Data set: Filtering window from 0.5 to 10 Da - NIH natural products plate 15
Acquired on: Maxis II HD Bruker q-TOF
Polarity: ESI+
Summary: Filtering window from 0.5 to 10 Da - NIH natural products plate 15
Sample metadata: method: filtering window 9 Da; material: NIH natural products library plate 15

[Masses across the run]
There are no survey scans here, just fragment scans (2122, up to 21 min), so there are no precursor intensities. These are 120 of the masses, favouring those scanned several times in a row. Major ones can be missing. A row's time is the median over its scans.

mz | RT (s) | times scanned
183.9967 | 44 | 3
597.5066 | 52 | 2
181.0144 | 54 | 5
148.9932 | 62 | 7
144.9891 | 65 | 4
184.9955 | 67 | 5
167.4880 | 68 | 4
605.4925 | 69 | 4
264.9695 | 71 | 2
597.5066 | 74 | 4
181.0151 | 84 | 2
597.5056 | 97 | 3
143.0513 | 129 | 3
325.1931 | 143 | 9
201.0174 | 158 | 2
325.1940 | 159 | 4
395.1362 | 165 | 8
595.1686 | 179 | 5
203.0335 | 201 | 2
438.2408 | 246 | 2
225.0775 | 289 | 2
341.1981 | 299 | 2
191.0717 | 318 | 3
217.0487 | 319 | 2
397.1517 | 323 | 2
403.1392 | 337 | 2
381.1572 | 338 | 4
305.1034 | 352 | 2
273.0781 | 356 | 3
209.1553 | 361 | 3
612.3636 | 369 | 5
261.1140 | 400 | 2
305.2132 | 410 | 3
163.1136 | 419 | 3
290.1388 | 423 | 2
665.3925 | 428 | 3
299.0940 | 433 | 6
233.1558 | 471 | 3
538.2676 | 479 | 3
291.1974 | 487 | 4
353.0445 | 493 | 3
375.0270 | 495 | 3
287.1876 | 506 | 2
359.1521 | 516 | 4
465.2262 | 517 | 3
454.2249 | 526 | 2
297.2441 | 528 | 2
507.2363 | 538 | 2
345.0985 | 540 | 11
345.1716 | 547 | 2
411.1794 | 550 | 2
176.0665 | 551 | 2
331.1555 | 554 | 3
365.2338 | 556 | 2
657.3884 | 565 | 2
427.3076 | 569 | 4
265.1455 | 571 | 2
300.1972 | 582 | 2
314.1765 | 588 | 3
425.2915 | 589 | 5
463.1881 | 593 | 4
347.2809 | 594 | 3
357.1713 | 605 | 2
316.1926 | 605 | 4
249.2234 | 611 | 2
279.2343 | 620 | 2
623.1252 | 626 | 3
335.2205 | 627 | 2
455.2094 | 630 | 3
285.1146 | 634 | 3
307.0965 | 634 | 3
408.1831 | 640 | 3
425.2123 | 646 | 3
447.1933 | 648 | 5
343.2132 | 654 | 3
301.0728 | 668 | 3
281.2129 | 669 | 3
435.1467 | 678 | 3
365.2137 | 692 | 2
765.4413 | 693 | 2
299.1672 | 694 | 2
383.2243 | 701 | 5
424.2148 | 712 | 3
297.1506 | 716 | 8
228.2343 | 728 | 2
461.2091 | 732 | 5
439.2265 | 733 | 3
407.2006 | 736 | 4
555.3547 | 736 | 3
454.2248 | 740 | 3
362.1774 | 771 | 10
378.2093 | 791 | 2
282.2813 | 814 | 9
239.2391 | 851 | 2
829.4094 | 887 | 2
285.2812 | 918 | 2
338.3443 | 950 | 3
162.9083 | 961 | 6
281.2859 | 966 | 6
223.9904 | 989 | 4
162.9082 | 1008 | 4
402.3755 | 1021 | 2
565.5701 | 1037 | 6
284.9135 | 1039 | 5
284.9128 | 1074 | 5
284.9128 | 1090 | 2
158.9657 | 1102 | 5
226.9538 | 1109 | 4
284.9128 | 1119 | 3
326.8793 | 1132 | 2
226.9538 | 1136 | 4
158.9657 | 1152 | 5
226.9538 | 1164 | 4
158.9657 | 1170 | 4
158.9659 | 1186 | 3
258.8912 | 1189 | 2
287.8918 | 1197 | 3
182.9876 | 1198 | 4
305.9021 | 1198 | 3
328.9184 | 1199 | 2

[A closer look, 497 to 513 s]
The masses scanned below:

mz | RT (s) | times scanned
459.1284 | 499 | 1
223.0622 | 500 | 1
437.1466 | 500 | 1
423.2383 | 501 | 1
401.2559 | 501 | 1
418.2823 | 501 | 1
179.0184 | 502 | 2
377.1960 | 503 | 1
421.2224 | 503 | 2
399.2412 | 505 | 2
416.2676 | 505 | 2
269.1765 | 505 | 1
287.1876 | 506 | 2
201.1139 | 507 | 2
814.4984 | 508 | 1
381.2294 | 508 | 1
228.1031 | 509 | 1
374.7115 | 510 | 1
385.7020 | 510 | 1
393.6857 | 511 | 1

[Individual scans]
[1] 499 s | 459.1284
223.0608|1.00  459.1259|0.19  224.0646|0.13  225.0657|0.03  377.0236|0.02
Ion formula probably C21H24NaO10+.
Annotated peaks: 459.1259 C21H24NaO10+ (precursor); 223.0608 C11H11O5+

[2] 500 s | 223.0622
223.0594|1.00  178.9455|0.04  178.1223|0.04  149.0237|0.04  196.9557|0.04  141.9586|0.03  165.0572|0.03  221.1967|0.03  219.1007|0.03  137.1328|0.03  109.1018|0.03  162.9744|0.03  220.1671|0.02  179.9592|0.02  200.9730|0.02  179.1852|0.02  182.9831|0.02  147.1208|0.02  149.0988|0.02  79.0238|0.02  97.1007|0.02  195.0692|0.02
Ion formula probably C11H11O5+. A better scan would help confirm this.

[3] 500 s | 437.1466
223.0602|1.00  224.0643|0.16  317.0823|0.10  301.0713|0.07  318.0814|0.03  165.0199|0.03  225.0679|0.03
Likely formula C21H24O10 ([M+H]+, ion C21H25O10+).
Annotated peaks: 317.0823 C20H13O4+; 301.0713 C16H13O6+; 223.0602 C11H11O5+

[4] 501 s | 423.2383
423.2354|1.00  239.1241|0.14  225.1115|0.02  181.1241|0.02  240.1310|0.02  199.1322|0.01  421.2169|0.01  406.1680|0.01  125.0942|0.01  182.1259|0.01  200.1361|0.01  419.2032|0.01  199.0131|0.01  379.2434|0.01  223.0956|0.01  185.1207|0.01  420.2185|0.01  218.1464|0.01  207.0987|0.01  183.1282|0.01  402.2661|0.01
Ion formula C21H36NaO7+; adduct and structure open. A better scan would help confirm this.

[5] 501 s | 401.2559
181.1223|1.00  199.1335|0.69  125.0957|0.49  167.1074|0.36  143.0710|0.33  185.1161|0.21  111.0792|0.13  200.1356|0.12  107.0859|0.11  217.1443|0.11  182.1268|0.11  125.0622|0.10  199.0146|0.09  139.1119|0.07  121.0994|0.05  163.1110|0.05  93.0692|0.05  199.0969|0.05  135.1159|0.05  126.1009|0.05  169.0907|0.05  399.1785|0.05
Ion formula C21H37O7+; adduct and structure open. Likely class: Carboxylic acids and derivatives.
Annotated peaks: 217.1443 C11H21O4+; 199.1335 C11H19O3+; 199.0969 C10H15O4+; 181.1223 C11H17O2+; 167.1074 C10H15O2+; 143.0710 C7H11O3+; 139.1119 C9H15O+; 125.0957 C8H13O+; 107.0859 C8H11+; 93.0692 C7H9+

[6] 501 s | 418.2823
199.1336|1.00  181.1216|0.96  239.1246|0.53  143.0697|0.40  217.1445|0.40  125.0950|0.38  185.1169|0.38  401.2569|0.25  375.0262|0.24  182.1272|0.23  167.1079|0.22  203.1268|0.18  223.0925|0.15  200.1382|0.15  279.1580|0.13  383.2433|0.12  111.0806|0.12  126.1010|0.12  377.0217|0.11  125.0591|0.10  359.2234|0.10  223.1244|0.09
Ion formula C21H40NO7+; adduct and structure open. This ion alone may not settle the call.

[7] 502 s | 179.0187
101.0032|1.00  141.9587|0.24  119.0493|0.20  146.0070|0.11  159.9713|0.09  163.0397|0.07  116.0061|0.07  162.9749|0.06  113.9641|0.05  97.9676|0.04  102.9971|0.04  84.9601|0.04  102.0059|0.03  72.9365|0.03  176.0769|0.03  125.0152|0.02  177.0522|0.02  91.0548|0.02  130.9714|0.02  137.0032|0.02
Ion formula C4H12NaO2S2+; adduct and structure open. A better scan would help confirm this.
Annotated peaks: 101.0032 C2H6NaOS+ (loss of C2H6OS)

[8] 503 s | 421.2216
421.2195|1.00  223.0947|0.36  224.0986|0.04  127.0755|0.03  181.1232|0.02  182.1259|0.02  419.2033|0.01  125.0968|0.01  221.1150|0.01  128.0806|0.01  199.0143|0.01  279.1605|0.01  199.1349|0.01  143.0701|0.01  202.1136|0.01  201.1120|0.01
[M+Na]+ of C21H34O7; a weak lead is CCC(CC1CCC(C(C)C(=O)O)O1)OC(=O)C(C)C1CCC(CC(C)=O)O1 or something close to it.
Chance of each structure for C21H34O7 [M+Na]+: CCC(CC1CCC(C(C)C(=O)O)O1)OC(=O)C(C)C1CCC(CC(C)=O)O1: 0.30; something else: 0.70
Annotated peaks: 421.2195 C21H34NaO7+ (precursor); 223.0947 C10H16NaO4+; 181.1232 C11H17O2+; 127.0755 C7H11O2+

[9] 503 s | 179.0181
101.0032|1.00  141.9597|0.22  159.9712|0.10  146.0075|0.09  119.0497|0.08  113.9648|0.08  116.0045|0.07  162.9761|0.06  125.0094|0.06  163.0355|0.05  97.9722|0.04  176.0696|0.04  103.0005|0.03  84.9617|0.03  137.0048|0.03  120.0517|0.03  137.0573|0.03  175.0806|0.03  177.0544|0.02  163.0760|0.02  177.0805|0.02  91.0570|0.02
Ion formula C4H12NaO2S2+; adduct and structure open. A better scan would help confirm this.
Annotated peaks: 125.0094 C3H9OS2+ (loss of CH3NaO); 101.0032 C2H6NaOS+ (loss of C2H6OS)

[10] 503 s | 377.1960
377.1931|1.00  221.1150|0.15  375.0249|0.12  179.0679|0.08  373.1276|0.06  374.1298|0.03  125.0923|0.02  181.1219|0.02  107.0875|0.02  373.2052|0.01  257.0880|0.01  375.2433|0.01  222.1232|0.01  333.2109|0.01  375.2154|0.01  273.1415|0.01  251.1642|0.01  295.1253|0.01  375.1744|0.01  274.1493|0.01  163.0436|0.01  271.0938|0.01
Ion formula probably C19H30NaO6+.
Annotated peaks: 377.1931 C19H30NaO6+ (precursor); 251.1642 C15H23O3+; 221.1150 C11H18NaO3+; 181.1219 C11H17O2+; 179.0679 C8H12NaO3+

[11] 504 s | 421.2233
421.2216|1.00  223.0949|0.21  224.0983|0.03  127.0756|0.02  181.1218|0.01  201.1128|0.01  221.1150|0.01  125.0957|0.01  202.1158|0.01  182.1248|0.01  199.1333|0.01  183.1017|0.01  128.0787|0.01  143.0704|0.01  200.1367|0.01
[M+Na]+ of C21H34O7; a weak lead is CCC(CC1CCC(C(C)C(=O)O)O1)OC(=O)C(C)C1CCC(CC(C)=O)O1 or something close to it.
Chance of each structure for C21H34O7 [M+Na]+: CCC(CC1CCC(C(C)C(=O)O)O1)OC(=O)C(C)C1CCC(CC(C)=O)O1: 0.30; something else: 0.70
Annotated peaks: 421.2216 C21H34NaO7+ (precursor); 223.0949 C10H16NaO4+; 221.1150 C11H18NaO3+; 201.1128 C10H17O4+; 181.1218 C11H17O2+; 127.0756 C7H11O2+

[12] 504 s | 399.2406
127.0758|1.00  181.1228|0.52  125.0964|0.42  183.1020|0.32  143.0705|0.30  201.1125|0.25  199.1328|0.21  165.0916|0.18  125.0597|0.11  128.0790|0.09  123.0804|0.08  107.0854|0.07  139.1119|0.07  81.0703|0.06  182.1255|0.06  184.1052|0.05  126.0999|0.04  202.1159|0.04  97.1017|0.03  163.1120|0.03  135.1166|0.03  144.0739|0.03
Comes out with scan 8, and together they fit one molecule, C21H34O7, as [M+Na]+ there and [M+H]+ here. Going by this scan only: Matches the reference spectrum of 2-[5-[2-[2-[5-(2-oxopropyl)oxolan-2-yl]propanoyloxy]butyl]oxolan-2-yl]propanoic acid. Formula C21H34O7, ion [M+H]+, structure O(C(=O)C(C)C1CCC(CC(C)=O)O1)C(CC)CC1CCC(C(C)C(=O)O)O1. Belongs to Organic acids and derivatives / Carboxylic acids and derivatives.
Annotated peaks: 201.1125 C10H17O4+ from *OC(=O)C(C)C1CCC(CC(C)=O)O1; 199.1328 C11H19O3+ from *C(CC)CC1CCC(C(C)C(=O)O)O1; 183.1020 C10H15O3+ from *C(=O)C(C)C1CCC(CC(C)=O)O1; 181.1228 C11H17O2+; 165.0916 C10H13O2+; 163.1120 C11H15O+; 143.0705 C7H11O3+ from *C1CCC(C(C)C(=O)O)O1; 139.1119 C9H15O+; 135.1166 C10H15+; 127.0758 C7H11O2+ from *C1CCC(CC(C)=O)O1; 125.0964 C8H13O+; 125.0597 C7H9O2+; 123.0804 C8H11O+; 107.0854 C8H11+; 97.1017 C7H13+; 81.0703 C6H9+

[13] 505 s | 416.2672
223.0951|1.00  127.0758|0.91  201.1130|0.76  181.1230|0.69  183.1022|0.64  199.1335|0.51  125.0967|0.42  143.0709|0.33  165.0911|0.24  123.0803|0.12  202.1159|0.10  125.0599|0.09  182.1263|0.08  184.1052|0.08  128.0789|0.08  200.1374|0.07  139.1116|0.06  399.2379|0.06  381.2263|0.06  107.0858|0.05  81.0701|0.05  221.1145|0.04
Comes out with scan 12, and the two masses fit one molecule, C21H34O7, as [M+H]+ there and [M+NH4]+ here. So this ion is probably C21H38NO7+.
Annotated peaks: 399.2379 C21H35O7+ (loss of NH3); 381.2263 C21H33O6+ (loss of H2O + NH3); 201.1130 C10H17O4+; 199.1335 C11H19O3+; 183.1022 C10H15O3+; 181.1230 C11H17O2+; 165.0911 C10H13O2+; 143.0709 C7H11O3+; 139.1116 C9H15O+; 127.0758 C7H11O2+; 125.0967 C8H13O+; 125.0599 C7H9O2+; 123.0803 C8H11O+; 107.0858 C8H11+; 81.0701 C6H9+

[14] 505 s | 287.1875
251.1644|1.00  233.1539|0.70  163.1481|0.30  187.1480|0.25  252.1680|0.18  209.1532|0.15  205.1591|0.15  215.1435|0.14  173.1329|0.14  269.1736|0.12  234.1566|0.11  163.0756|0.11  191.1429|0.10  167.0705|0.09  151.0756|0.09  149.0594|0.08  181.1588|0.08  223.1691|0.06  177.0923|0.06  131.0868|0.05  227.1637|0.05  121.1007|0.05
Likely formula C15H26O5 ([M+H]+, ion C15H27O5+).
Annotated peaks: 251.1644 C15H23O3+ (loss of 2 H2O); 233.1539 C15H21O2+ (loss of 3 H2O); 227.1637 C13H23O3+ (loss of C2H4O2); 223.1691 C14H23O2+ (loss of CH2O2 + H2O); 215.1435 C15H19O+; 209.1532 C13H21O2+ (loss of C2H6O3); 205.1591 C14H21O+; 191.1429 C13H19O+; 187.1480 C14H19+; 181.1588 C12H21O+; 173.1329 C13H17+; 163.1481 C12H19+; 151.0756 C9H11O2+; 149.0594 C9H9O2+; 121.1007 C9H13+

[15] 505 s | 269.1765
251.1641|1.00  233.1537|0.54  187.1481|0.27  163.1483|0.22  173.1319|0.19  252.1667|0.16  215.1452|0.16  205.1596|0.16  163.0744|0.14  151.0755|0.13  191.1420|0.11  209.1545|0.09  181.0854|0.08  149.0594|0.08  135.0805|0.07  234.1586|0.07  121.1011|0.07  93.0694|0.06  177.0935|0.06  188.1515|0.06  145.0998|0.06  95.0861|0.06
Comes out with scan 14, and the two masses fit one molecule, C15H26O5, as [M+H]+ there and [M+H-H2O]+ here. That would make the ion C15H25O4+.
Annotated peaks: 251.1641 C15H23O3+ (loss of H2O); 233.1537 C15H21O2+ (loss of 2 H2O); 209.1545 C13H21O2+ (loss of C2H4O2); 205.1596 C14H21O+ (loss of CH2O2 + H2O); 187.1481 C14H19+; 173.1319 C13H17+; 163.1483 C12H19+; 151.0755 C9H11O2+; 135.0805 C9H11O+; 121.1011 C9H13+; 95.0861 C7H11+; 93.0694 C7H9+

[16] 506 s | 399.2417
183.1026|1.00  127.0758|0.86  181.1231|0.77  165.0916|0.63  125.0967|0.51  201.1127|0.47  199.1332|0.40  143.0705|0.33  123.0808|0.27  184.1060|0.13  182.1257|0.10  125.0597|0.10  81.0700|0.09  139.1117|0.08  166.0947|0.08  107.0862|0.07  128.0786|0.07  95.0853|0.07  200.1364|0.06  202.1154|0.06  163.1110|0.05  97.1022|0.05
Elutes with scan 8, and together they fit one molecule, C21H34O7, as [M+Na]+ there and [M+H]+ here. Going by this scan only: 2-[5-[2-[2-[5-(2-oxopropyl)oxolan-2-yl]propanoyloxy]butyl]oxolan-2-yl]propanoic acid, C21H34O7, [M+H]+, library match (level 2). SMILES C(CC)(CC1CCC(C(C)C(=O)O)O1)OC(=O)C(C)C1CCC(CC(C)=O)O1. Compound class: Organic acids and derivatives > Carboxylic acids and derivatives.
Annotated peaks: 201.1127 C10H17O4+ from *OC(=O)C(C)C1CCC(CC(C)=O)O1; 199.1332 C11H19O3+ from *C(CC)CC1CCC(C(C)C(=O)O)O1; 183.1026 C10H15O3+ from *C(=O)C(C)C1CCC(CC(C)=O)O1; 181.1231 C11H17O2+; 165.0916 C10H13O2+; 143.0705 C7H11O3+ from *C1CCC(C(C)C(=O)O)O1; 139.1117 C9H15O+; 127.0758 C7H11O2+ from *C1CCC(CC(C)=O)O1; 125.0967 C8H13O+; 125.0597 C7H9O2+; 123.0808 C8H11O+; 107.0862 C8H11+; 97.1022 C7H13+; 95.0853 C7H11+; 81.0700 C6H9+

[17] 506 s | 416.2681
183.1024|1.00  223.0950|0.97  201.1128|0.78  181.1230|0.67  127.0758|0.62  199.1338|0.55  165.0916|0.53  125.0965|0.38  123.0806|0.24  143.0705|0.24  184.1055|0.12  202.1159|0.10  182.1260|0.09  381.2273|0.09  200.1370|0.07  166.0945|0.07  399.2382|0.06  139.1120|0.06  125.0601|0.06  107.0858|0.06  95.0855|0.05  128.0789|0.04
Elutes with scan 12, and together they fit one molecule, C21H34O7, as [M+H]+ there and [M+NH4]+ here. Going by this scan only: [M+NH4]+ of C21H34O7, probably CCC(CC1CCC(C(C)C(=O)O)O1)OC(=O)C(C)C1CCC(CC(C)=O)O1. Likely class: Carboxylic acids and derivatives.
Chance of each structure for C21H34O7 [M+NH4]+: CCC(CC1CCC(C(C)C(=O)O)O1)OC(=O)C(C)C1CCC(CC(C)=O)O1: 0.84; something else: 0.16
Annotated peaks: 399.2382 C21H35O7+ (loss of NH3); 381.2273 C21H33O6+ (loss of H2O + NH3); 201.1128 C10H17O4+ from *OC(=O)C(C)C1CCC(CC(C)=O)O1; 199.1338 C11H19O3+ from *C(CC)CC1CCC(C(C)C(=O)O)O1; 183.1024 C10H15O3+ from *C(=O)C(C)C1CCC(CC(C)=O)O1; 181.1230 C11H17O2+; 165.0916 C10H13O2+; 143.0705 C7H11O3+ from *C1CCC(C(C)C(=O)O)O1; 139.1120 C9H15O+; 127.0758 C7H11O2+ from *C1CCC(CC(C)=O)O1; 125.0965 C8H13O+; 125.0601 C7H9O2+; 123.0806 C8H11O+; 107.0858 C8H11+; 95.0855 C7H11+

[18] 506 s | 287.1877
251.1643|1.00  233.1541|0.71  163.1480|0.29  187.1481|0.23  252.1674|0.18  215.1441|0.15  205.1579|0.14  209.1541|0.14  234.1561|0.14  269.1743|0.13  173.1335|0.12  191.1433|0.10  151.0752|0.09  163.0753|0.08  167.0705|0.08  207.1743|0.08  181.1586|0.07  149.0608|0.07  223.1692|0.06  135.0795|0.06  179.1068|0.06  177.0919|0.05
Likely formula C15H26O5 ([M+H]+, ion C15H27O5+).
Annotated peaks: 269.1743 C15H25O4+ (loss of H2O); 251.1643 C15H23O3+ (loss of 2 H2O); 233.1541 C15H21O2+ (loss of 3 H2O); 223.1692 C14H23O2+ (loss of CH2O2 + H2O); 215.1441 C15H19O+; 209.1541 C13H21O2+ (loss of C2H6O3); 207.1743 C14H23O+ (loss of CH4O4); 205.1579 C14H21O+; 191.1433 C13H19O+; 187.1481 C14H19+; 181.1586 C12H21O+; 173.1335 C13H17+; 163.1480 C12H19+; 151.0752 C9H11O2+; 149.0608 C9H9O2+

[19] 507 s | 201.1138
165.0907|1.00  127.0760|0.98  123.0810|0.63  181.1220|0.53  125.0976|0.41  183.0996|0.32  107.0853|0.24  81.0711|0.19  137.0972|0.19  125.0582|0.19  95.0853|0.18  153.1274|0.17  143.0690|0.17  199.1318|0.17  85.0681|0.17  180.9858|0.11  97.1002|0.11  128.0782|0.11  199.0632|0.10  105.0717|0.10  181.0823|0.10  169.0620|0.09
Ion formula probably C10H17O4+. A better scan would help confirm this.
Annotated peaks: 165.0907 C10H13O2+ (loss of 2 H2O); 137.0972 C9H13O+ (loss of CH2O2 + H2O); 127.0760 C7H11O2+ (loss of C3H6O2); 123.0810 C8H11O+ (loss of C2H6O3); 107.0853 C8H11+ (loss of C2H6O4); 95.0853 C7H11+

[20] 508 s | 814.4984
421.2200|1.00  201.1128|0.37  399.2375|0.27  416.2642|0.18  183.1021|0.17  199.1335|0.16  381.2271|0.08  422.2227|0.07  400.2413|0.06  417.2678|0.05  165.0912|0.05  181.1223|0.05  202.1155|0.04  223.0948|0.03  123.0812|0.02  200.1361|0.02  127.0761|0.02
Appears at about the same time as scan 12, and together they fit one molecule, C21H34O7, as [M+H]+ there and [2M+NH4]+ here. The ion is then C42H72NO14+.
Annotated peaks: 416.2642 C21H38NO7+; 399.2375 C21H35O7+; 381.2271 C21H33O6+; 201.1128 C10H17O4+; 199.1335 C11H19O3+; 183.1021 C10H15O3+; 181.1223 C11H17O2+; 165.0912 C10H13O2+

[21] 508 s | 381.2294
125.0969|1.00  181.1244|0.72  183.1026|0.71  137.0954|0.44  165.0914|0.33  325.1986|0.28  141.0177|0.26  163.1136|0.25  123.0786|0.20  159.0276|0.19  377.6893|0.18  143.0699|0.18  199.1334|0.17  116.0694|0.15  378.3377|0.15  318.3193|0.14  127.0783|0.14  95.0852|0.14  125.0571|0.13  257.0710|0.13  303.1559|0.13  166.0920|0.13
Comes out with scan 12, and the two masses fit one molecule, C21H34O7, as [M+H]+ there and [M+H-H2O]+ here. The ion is then C21H33O6+.

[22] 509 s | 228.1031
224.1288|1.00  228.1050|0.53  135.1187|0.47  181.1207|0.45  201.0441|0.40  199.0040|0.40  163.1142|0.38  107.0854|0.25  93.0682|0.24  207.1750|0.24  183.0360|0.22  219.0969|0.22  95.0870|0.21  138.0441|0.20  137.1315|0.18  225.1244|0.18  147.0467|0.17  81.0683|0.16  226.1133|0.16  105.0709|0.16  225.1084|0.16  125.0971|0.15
By mass alone: 107.0854 C8H11+.

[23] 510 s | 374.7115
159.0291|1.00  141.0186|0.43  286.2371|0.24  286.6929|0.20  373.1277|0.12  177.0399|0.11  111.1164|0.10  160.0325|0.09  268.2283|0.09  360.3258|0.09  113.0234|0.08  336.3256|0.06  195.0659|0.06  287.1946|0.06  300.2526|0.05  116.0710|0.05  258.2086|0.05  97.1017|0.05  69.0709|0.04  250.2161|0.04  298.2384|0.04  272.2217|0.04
By mass alone: 116.0710 C5H10NO2+, 113.0234 C5H5O3+, 111.1164 C8H15+.

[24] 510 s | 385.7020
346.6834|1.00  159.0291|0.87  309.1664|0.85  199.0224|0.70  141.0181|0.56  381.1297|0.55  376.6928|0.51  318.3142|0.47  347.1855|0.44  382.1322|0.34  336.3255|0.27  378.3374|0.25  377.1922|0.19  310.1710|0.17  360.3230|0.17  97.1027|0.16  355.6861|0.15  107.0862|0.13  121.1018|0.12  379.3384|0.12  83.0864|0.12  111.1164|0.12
By mass alone: 121.1018 C9H13+, 111.1164 C8H15+, 107.0862 C8H11+, 83.0864 C6H11+.

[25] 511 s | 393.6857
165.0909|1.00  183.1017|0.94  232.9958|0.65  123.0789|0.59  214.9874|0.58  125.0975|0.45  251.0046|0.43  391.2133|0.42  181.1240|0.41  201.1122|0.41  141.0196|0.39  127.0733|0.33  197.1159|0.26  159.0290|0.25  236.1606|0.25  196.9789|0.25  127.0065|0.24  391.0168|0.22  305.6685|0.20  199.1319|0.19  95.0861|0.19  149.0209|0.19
By mass alone: 95.0861 C7H11+.

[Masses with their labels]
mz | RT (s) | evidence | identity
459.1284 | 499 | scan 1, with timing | probably [M+Na]+ of the molecule that gives 437.1466 (C21H24O10)
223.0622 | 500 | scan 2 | tentatively C11H11O5+
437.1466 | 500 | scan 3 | probably C21H24O10 [M+H]+
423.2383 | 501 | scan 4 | probably C21H36NaO7+
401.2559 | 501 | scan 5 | C21H37O7+
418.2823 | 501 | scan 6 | probably C21H40NO7+
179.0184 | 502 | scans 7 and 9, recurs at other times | probably C4H12NaO2S2+ (perhaps background, or a peak's tail)
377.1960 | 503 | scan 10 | tentatively C19H30NaO6+
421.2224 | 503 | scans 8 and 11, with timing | tentatively CCC(CC1CCC(C(C)C(=O)O)O1)OC(=O)C(C)C1CCC(CC(C)=O)O1 or an isomer, C21H34O7 [M+Na]+, though it may just be [M+Na]+ of the molecule that gives 399.2412 (C21H34O7)
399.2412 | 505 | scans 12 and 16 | putatively 2-[5-[2-[2-[5-(2-oxopropyl)oxolan-2-yl]propanoyloxy]butyl]oxolan-2-yl]propanoic acid, C21H34O7 [M+H]+
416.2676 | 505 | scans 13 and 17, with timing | likely CCC(CC1CCC(C(C)C(=O)O)O1)OC(=O)C(C)C1CCC(CC(C)=O)O1, C21H34O7 [M+NH4]+, though it may just be [M+NH4]+ of the molecule that gives 399.2412 (C21H34O7)
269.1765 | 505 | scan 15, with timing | probably [M+H-H2O]+ of the molecule that gives 287.1876 (C15H26O5)
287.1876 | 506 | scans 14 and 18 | probably C15H26O5 [M+H]+
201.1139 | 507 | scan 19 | tentatively C10H17O4+
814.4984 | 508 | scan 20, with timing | probably [2M+NH4]+ of the molecule that gives 399.2412 (C21H34O7)
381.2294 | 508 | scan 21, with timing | probably [M+H-H2O]+ of the molecule that gives 399.2412 (C21H34O7)
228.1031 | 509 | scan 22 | unassigned
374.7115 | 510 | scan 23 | unassigned
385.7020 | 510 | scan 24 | unassigned
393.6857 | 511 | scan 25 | unassigned

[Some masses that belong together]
- At 500 s, 2 masses probably come from one molecule, C21H24O10: 437.1466 [M+H]+ and 459.1284 [M+Na]+.
- At 505 s, 3 masses probably come from one molecule, putatively 2-[5-[2-[2-[5-(2-oxopropyl)oxolan-2-yl]propanoyloxy]butyl]oxolan-2-yl]propanoic acid (C21H34O7): 399.2412 [M+H]+, 381.2294 [M+H-H2O]+ and 814.4984 [2M+NH4]+.
- At 506 s, 2 masses probably come from one molecule, C15H26O5: 287.1876 [M+H]+ and 269.1765 [M+H-H2O]+.